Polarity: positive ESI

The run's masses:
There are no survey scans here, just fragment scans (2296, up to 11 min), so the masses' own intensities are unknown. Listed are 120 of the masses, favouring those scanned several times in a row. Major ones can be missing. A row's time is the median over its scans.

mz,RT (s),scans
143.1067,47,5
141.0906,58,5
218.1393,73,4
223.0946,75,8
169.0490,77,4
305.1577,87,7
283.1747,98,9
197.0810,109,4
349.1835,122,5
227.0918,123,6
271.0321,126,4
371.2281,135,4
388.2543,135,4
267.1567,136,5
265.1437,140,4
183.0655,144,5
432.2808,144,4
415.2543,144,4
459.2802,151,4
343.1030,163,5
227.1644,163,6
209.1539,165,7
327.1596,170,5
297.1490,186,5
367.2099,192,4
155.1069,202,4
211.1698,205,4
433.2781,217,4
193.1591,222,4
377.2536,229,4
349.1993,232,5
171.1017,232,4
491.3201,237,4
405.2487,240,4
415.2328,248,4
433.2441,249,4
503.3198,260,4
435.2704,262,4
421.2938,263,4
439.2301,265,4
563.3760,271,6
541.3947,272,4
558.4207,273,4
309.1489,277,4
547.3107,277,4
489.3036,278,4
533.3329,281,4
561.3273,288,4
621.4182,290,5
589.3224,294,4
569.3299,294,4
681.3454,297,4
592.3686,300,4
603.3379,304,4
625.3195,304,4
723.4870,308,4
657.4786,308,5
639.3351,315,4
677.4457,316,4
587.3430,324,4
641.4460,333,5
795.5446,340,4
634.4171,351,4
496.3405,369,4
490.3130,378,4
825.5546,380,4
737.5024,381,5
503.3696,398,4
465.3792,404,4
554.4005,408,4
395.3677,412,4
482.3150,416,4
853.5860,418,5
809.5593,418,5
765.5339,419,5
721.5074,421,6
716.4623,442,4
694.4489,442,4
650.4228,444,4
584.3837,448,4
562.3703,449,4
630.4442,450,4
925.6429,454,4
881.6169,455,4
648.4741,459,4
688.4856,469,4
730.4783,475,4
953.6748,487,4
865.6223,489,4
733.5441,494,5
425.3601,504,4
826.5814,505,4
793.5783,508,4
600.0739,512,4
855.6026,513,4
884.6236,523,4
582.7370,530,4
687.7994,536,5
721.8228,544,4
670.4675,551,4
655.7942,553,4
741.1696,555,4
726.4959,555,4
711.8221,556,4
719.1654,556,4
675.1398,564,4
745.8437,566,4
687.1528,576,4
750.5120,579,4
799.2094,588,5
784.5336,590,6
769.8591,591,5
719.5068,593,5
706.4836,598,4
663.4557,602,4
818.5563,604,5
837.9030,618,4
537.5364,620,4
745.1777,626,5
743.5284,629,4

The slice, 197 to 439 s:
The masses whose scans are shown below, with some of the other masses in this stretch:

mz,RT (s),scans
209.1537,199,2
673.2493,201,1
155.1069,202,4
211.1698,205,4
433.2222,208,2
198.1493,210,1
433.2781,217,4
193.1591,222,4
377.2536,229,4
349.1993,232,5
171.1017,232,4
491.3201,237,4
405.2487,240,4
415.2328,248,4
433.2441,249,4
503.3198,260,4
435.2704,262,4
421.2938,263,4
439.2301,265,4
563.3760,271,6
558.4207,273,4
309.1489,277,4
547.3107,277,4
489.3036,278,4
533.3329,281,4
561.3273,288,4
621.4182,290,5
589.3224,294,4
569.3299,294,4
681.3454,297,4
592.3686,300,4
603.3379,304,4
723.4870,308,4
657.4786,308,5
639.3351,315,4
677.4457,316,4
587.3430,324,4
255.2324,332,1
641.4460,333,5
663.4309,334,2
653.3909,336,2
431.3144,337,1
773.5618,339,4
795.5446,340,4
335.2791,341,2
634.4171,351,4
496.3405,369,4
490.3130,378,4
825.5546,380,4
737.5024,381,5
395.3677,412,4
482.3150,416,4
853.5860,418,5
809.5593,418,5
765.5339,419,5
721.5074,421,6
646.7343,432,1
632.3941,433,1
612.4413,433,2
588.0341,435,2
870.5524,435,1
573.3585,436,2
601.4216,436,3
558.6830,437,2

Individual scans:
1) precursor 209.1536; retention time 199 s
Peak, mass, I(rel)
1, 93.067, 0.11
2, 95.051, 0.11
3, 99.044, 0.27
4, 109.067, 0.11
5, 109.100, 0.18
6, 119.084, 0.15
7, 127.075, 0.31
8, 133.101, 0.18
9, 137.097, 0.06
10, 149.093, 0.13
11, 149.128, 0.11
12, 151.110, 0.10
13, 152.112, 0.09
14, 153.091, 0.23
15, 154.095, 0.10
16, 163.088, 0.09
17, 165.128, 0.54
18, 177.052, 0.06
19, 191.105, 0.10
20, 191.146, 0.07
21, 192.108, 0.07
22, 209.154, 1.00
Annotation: Composition C13H21O2+; not identified further. (p = 0.99).
Fragment ions:
  99.044: C5H7O2+ loss of C8H14
  109.100: C8H13+ loss of C5H8O2
  119.084: C9H11+ loss of C4H10O2
  127.075: C7H11O2+ loss of C6H10
  133.101: C10H13+ loss of C3H8O2
  137.097: C9H13O+ loss of C4H8O
  153.091: C9H13O2+ loss of C4H8
  165.128: C11H17O+ loss of C2H4O
  209.154: C13H21O2+ precursor
Ranked candidates for C13H20O2 [M+H]+:
  CC(=O)C=CC12OC1(C)CCCC2(C)C 32%
  CC1CC=C2C(C)(C)CC(=O)CC2(C)O1 5%
  something else 63%

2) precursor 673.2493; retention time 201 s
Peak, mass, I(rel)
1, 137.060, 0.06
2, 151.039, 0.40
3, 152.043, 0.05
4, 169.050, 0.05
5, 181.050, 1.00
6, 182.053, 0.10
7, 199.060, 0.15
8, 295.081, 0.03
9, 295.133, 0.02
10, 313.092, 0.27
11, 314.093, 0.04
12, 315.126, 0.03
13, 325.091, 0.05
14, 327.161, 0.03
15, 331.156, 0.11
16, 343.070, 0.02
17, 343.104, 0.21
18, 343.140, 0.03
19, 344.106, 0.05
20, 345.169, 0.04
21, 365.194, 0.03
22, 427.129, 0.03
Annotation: Ion C34H41O14+, likely [M+H]+ of C34H40O14; structure open. (p = 0.92).
Fragment ions:
  137.060: C8H9O2+
  151.039: C8H7O3+
  169.050: C8H9O4+
  181.050: C9H9O4+
  199.060: C9H11O5+
  313.092: C14H17O8+
  325.091: C15H17O8+

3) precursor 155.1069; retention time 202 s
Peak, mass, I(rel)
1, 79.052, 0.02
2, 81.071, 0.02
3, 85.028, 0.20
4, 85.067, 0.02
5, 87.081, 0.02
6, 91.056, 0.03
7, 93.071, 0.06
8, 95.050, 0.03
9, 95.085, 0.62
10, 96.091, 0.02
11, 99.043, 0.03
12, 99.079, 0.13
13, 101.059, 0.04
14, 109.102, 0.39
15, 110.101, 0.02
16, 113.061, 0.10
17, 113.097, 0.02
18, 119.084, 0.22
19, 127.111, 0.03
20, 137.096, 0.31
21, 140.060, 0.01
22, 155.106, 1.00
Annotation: Ion C9H15O2+, likely [M+H]+ of C9H14O2; structure open. (p = 0.91).
Fragment ions:
  85.028: C4H5O2+ loss of C5H10
  95.050: C6H7O+ loss of C3H8O
  95.085: C7H11+ loss of C2H4O2
  99.079: C6H11O+ loss of C3H4O
  101.059: C5H9O2+ loss of C4H6
  109.102: C8H13+ loss of CH2O2
  119.084: C9H11+ loss of 2 H2O
  127.111: C8H15O+ loss of CO
  137.096: C9H13O+ loss of H2O
  155.106: C9H15O2+ precursor
Ranked candidates for C9H14O2 [M+H]+:
  5-pent-1-enyloxolan-2-one, CCCC=CC1CCC(=O)O1 7%
  5-(3-methylbut-1-enyl)oxolan-2-one, CC(C)C=CC1CCC(=O)O1 4%
  something else 89%

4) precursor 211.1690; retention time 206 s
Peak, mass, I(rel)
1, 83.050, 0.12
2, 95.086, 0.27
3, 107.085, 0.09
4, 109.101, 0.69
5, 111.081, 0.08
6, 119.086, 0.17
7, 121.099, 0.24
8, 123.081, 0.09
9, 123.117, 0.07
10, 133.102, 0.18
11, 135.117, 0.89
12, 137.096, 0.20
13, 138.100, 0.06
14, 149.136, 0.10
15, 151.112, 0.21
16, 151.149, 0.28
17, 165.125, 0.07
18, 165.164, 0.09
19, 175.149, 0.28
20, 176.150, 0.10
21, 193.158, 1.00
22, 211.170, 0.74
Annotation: Composition C13H23O2+; not identified further. (p = 1.00).
Fragment ions:
  95.086: C7H11+ loss of C6H12O2
  107.085: C8H11+ loss of C5H12O2
  109.101: C8H13+ loss of C5H10O2
  111.081: C7H11O+ loss of C6H12O
  123.081: C8H11O+ loss of C5H12O
  123.117: C9H15+ loss of C4H8O2
  133.102: C10H13+
  135.117: C10H15+ loss of C3H8O2
  137.096: C9H13O+ loss of C4H10O
  151.112: C10H15O+ loss of C3H8O
  165.164: C12H21+ loss of CH2O2
  175.149: C13H19+ loss of 2 H2O
  193.158: C13H21O+ loss of H2O
  211.170: C13H23O2+ precursor

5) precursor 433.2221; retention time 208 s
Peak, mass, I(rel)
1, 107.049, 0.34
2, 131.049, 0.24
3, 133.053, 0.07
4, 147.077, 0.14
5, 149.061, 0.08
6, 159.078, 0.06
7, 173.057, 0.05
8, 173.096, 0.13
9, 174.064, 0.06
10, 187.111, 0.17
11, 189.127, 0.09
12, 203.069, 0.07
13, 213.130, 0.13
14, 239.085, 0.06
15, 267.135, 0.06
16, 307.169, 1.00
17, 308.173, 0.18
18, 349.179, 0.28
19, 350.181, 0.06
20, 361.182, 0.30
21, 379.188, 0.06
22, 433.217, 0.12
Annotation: Ion C24H33O7+, likely [M+H]+ of C24H32O7; structure open. (p = 0.97).
Fragment ions:
  107.049: C7H7O+
  131.049: C9H7O+
  173.096: C12H13O+
  187.111: C13H15O+
  189.127: C13H17O+
  307.169: C21H23O2+
  349.179: C23H25O3+
  379.188: C24H27O4+ loss of 3 H2O
  433.217: C24H33O7+ precursor

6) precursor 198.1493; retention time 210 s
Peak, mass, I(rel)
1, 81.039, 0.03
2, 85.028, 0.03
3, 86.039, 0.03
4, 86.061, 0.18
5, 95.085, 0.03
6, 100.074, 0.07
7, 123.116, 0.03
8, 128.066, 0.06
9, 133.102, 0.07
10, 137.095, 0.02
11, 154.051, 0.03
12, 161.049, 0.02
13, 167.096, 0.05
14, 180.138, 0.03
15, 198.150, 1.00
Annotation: Composition C11H20NO2+; not identified further. (p = 0.94).
Fragment ions:
  85.028: C4H5O2+ loss of C7H15N
  86.061: C4H8NO+ loss of C7H12O
  95.085: C7H11+ loss of C4H9NO2
  123.116: C9H15+ loss of C2H5NO2
  133.102: C10H13+
  137.095: C9H13O+ loss of C2H7NO
  180.138: C11H18NO+ loss of H2O
  198.150: C11H20NO2+ precursor

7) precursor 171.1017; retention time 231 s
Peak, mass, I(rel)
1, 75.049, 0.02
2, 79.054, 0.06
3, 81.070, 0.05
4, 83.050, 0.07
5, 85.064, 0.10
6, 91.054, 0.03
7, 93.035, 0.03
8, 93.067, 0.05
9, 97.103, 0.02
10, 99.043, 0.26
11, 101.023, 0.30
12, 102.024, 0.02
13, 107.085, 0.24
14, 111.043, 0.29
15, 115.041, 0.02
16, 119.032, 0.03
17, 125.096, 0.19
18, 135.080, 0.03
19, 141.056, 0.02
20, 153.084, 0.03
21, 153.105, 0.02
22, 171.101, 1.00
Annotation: Ion C9H15O3+, likely [M+H]+ of C9H14O3; structure open. (p = 0.93).
Fragment ions:
  79.054: C6H7+ loss of C3H8O3
  81.070: C6H9+ loss of C3H6O3
  83.050: C5H7O+ loss of C4H8O2
  85.064: C5H9O+ loss of C4H6O2
  91.054: C7H7+
  101.023: C4H5O3+ loss of C5H10
  107.085: C8H11+ loss of CH2O2 + H2O
  111.043: C6H7O2+ loss of C3H8O
  125.096: C8H13O+ loss of CH2O2
  135.080: C9H11O+ loss of 2 H2O
  171.101: C9H15O3+ precursor

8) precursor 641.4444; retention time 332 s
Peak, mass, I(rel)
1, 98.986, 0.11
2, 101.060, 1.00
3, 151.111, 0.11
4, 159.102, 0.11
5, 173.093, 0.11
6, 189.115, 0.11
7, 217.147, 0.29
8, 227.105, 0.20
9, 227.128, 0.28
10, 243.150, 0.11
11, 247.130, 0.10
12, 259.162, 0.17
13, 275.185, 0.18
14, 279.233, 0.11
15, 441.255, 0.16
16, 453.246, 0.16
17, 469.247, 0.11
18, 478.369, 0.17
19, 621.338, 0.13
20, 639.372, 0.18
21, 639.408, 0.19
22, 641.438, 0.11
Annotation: Composition C32H65O12+; not identified further. A better scan would help confirm this.

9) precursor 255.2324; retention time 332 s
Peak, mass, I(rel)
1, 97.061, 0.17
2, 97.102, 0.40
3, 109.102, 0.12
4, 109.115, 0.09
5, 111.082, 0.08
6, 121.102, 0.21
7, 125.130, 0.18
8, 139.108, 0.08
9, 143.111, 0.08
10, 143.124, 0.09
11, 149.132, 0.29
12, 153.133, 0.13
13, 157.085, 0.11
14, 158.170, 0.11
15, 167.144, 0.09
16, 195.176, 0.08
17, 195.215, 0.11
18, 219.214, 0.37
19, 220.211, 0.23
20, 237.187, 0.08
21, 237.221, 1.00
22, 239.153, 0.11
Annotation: Composition C16H31O2+; not identified further.

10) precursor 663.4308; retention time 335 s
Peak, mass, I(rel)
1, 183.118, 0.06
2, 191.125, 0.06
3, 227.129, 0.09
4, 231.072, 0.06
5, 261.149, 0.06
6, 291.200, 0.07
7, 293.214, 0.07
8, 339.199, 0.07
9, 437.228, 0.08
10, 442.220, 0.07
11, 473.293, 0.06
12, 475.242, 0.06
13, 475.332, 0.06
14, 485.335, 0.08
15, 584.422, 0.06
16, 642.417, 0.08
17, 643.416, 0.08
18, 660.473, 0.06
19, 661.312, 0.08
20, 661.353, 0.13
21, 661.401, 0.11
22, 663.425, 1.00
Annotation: Best ion formula, uncertain: C32H64NaO12+. Another ion of the same compound would help confirm this.

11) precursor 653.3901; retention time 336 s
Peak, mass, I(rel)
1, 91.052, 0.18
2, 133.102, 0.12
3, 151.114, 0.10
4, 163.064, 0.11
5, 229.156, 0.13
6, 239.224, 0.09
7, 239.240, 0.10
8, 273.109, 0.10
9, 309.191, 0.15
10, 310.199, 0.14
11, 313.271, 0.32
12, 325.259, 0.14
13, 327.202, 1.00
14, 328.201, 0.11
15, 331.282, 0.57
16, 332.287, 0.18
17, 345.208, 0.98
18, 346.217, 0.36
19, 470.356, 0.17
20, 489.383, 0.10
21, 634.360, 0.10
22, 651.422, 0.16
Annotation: Composition C36H61O6S2+; not identified further. A better scan would help confirm this.

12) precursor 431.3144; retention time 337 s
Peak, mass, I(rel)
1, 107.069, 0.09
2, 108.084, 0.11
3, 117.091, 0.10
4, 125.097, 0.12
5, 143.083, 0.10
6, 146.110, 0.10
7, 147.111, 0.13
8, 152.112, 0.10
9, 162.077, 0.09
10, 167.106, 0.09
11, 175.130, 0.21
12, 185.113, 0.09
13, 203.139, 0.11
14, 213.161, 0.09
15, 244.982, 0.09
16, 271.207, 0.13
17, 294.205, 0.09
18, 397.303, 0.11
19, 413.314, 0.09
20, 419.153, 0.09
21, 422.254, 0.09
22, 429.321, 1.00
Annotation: Best ion formula, uncertain: C27H43O4+. This spectrum alone may not be enough to confirm it. Much of the strong signal is not assigned to this ion.

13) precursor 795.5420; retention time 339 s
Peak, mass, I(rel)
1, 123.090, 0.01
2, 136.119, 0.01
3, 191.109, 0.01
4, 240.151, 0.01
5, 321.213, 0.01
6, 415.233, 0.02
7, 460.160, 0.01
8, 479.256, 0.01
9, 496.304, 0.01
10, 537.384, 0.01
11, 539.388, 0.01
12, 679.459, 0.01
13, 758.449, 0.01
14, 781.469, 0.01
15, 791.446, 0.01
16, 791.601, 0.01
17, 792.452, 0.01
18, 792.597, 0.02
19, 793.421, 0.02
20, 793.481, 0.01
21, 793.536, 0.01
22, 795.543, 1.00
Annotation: Composition C39H80NaO14+; not identified further. Another ion of the same compound would help confirm this.

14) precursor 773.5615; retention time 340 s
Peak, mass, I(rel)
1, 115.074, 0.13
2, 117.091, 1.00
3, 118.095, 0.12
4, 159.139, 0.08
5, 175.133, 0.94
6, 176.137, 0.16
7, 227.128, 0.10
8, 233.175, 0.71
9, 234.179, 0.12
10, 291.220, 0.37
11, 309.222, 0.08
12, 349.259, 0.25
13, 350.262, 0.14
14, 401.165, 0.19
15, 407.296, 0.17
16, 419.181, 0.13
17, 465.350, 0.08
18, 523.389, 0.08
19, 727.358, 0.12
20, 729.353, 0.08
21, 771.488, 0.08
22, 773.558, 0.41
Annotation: Tentatively CC(O)COC(C)COC(C)COC(C)COC(C)COC(C)COC(C)COC(C)COC(C)COC(C)COC(C)COC(C)COC(C)CO (C39H80O14, [M+H]+). A better scan would help confirm this. (p = 0.66).
Fragment ions:
  117.091: C6H13O2+
  175.133: C9H19O3+
  227.128: C12H19O4+
  309.222: C22H29O+
  349.259: C18H37O6+
  401.165: C15H29O12+
  773.558: C39H81O14+ precursor
Ranked candidates for C39H80O14 [M+H]+:
  CC(O)COC(C)COC(C)COC(C)COC(C)COC(C)COC(C)COC(C)COC(C)COC(C)COC(C)COC(C)COC(C)CO 66%
  something else 34%

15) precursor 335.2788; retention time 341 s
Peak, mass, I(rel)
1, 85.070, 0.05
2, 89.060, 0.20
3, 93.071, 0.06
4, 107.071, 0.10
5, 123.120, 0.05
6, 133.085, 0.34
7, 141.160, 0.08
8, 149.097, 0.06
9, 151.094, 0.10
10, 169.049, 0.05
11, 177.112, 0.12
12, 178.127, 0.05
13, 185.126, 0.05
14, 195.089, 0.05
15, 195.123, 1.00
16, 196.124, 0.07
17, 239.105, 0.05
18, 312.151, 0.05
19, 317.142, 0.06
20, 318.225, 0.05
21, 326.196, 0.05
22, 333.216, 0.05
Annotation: Ion C18H39O5+, likely [M+H]+ of C18H38O5; structure open. A better scan would help confirm this. (p = 0.76).
Fragment ions:
  107.071: C4H11O3+
  195.123: C8H19O5+ loss of C10H20
Ranked candidates for C18H38O5 [M+H]+:
  2-[2-[2-(2-decoxyethoxy)ethoxy]ethoxy]ethanol, CCCCCCCCCCOCCOCCOCCOCCO 31%
  something else 69%

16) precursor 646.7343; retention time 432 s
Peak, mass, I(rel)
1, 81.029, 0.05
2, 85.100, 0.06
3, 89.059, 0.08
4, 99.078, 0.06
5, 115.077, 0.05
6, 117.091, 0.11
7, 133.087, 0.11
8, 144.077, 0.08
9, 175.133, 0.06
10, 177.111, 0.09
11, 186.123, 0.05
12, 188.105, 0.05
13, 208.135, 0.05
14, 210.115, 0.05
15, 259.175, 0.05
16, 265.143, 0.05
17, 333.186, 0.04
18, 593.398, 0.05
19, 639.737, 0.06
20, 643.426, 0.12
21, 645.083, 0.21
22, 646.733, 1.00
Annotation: By mass alone: 144.077 C5H10N3O2+, 117.091 C6H13O2+. No confident formula. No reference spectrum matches.

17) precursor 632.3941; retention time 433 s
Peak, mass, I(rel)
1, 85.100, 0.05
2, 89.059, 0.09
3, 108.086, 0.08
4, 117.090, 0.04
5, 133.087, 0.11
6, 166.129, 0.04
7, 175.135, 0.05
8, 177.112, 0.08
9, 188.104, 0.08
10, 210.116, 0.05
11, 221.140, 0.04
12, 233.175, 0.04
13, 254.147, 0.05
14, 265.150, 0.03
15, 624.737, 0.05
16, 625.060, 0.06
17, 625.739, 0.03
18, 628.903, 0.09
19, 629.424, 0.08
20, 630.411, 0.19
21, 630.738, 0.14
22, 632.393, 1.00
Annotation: By mass alone: 89.059 C4H9O2+, 85.100 C6H13+. Possible markers: 89.059 (polyethylene glycol unit). No confident formula. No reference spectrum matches.

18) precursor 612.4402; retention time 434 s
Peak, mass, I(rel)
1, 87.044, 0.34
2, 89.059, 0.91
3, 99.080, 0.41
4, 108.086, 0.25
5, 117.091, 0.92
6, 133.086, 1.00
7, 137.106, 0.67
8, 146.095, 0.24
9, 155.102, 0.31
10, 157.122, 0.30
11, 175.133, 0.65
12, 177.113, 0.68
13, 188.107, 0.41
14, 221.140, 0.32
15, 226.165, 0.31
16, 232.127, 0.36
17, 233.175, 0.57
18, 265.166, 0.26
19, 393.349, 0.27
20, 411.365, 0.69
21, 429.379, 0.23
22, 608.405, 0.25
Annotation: By mass alone: 157.122 C9H17O2+, 133.086 C6H13O3+, 117.091 C6H13O2+, 89.059 C4H9O2+, 87.044 C4H7O2+. Possible markers: 133.086 (polyethylene glycol unit), 89.059 (polyethylene glycol unit). No confident formula. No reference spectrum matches.

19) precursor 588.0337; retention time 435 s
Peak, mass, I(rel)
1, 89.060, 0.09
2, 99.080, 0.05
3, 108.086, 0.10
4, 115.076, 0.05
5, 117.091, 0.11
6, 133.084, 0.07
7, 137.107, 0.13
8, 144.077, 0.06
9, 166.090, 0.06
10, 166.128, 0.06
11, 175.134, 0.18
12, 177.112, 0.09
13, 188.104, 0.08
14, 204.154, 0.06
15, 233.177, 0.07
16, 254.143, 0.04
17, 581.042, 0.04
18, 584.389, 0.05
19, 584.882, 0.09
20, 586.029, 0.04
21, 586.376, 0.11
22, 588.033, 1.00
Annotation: By mass alone: 137.107 C8H13N2+, 117.091 C6H13O2+, 89.060 C4H9O2+. Possible markers: 89.060 (polyethylene glycol unit). No confident formula. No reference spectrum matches.

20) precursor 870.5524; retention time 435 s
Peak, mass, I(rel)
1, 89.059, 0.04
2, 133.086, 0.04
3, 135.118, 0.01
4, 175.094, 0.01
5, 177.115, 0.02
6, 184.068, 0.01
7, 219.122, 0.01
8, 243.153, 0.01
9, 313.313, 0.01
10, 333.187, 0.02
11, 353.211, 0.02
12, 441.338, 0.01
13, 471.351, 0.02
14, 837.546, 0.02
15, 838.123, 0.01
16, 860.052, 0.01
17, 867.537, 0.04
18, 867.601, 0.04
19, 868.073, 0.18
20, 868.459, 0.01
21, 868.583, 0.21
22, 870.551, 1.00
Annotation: By mass alone: 133.086 C6H13O3+, 89.059 C4H9O2+. Possible markers: 133.086 (polyethylene glycol unit), 89.059 (polyethylene glycol unit). No confident formula. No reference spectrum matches.

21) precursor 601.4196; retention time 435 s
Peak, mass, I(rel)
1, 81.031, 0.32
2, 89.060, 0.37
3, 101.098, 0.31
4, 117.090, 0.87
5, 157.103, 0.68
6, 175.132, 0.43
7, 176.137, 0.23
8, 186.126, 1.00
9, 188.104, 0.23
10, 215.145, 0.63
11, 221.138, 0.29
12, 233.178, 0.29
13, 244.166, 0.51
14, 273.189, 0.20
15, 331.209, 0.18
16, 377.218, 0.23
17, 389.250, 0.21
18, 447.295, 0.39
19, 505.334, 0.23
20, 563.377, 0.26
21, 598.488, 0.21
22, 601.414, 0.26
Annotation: By mass alone: 89.060 C4H9O2+. Possible markers: 89.060 (polyethylene glycol unit). No confident formula. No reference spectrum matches.

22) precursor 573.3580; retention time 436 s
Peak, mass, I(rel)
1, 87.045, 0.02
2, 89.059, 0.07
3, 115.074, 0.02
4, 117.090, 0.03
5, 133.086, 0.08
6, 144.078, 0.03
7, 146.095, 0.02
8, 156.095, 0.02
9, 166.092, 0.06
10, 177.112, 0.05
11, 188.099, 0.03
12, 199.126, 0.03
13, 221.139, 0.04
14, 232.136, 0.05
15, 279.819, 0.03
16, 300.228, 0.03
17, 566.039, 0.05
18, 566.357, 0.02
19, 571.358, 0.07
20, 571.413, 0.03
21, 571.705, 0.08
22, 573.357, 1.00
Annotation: By mass alone: 133.086 C6H13O3+, 89.059 C4H9O2+. Possible markers: 133.086 (polyethylene glycol unit), 89.059 (polyethylene glycol unit). No confident formula. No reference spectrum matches.

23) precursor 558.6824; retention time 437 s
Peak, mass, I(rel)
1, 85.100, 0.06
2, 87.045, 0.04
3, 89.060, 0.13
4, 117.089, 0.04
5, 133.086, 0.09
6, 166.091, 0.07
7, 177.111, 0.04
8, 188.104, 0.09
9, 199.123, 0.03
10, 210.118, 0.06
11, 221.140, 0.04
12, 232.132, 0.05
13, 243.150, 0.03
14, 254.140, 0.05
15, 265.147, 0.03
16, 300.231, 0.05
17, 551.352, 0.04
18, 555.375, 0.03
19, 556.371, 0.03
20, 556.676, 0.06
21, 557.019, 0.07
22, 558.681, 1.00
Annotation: By mass alone: 133.086 C6H13O3+, 89.060 C4H9O2+, 85.100 C6H13+. Possible markers: 133.086 (polyethylene glycol unit), 89.060 (polyethylene glycol unit). No confident formula. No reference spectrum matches.

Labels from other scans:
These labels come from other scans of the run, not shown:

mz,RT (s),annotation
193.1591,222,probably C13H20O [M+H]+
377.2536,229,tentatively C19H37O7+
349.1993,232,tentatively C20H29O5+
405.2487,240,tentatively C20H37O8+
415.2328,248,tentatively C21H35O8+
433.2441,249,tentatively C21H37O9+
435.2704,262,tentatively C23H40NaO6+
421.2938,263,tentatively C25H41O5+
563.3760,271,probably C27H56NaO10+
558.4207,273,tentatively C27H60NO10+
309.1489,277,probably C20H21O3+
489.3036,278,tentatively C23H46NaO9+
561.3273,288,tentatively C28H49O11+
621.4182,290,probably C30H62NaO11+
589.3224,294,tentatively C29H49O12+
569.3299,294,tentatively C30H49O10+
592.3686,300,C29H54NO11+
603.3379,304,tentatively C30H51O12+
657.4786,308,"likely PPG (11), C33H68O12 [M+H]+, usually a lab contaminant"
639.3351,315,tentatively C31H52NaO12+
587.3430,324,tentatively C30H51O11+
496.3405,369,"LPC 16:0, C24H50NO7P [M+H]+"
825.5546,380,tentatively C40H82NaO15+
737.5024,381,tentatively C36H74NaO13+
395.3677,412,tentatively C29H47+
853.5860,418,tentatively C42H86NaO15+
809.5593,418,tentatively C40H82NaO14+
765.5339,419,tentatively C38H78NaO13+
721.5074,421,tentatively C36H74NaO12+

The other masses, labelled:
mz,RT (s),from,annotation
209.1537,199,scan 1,C13H21O2+
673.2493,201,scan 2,probably C34H40O14 [M+H]+
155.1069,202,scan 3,probably C9H14O2 [M+H]+
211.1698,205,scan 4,C13H23O2+
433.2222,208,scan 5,probably C24H32O7 [M+H]+
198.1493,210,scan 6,C11H20NO2+
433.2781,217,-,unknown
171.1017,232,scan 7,probably C9H14O3 [M+H]+
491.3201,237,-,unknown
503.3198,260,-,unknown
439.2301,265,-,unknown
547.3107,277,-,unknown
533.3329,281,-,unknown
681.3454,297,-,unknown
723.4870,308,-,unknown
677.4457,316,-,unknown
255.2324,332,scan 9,probably C16H31O2+
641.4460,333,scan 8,probably C32H65O12+
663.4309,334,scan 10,tentatively C32H64NaO12+
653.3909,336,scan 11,probably C36H61O6S2+
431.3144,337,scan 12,tentatively C27H43O4+ (the spectrum may be mixed)
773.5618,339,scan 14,"tentatively CC(O)COC(C)COC(C)COC(C)COC(C)COC(C)COC(C)COC(C)COC(C)COC(C)COC(C)COC(C)COC(C)CO, C39H80O14 [M+H]+, usually a lab contaminant"
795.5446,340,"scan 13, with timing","probably [M+Na]+ of the molecule that gives 773.5618 (C39H80O14), usually a lab contaminant"
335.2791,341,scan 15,probably C18H38O5 [M+H]+
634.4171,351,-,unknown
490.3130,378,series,"probably an ethoxylated polymer, in a series 44.026 Da apart in neutral mass"
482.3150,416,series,"probably an ethoxylated polymer, in a series 44.026 Da apart in neutral mass"
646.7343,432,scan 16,unknown
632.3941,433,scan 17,unknown
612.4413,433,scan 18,unknown
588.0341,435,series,"probably an ethoxylated polymer, in a series 44.026 Da apart in neutral mass"
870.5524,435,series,"probably an ethoxylated polymer, in a series 44.026 Da apart in neutral mass"
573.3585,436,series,"probably an ethoxylated polymer, in a series 44.026 Da apart in neutral mass"
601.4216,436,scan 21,unknown
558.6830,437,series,"probably an ethoxylated polymer, in a series 44.026 Da apart in neutral mass"

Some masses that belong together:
- At 339 s, 2 masses probably come from one molecule, tentatively CC(O)COC(C)COC(C)COC(C)COC(C)COC(C)COC(C)COC(C)COC(C)COC(C)COC(C)COC(C)COC(C)CO (C39H80O14), usually a lab contaminant: 773.5618 [M+H]+ and 795.5446 [M+Na]+.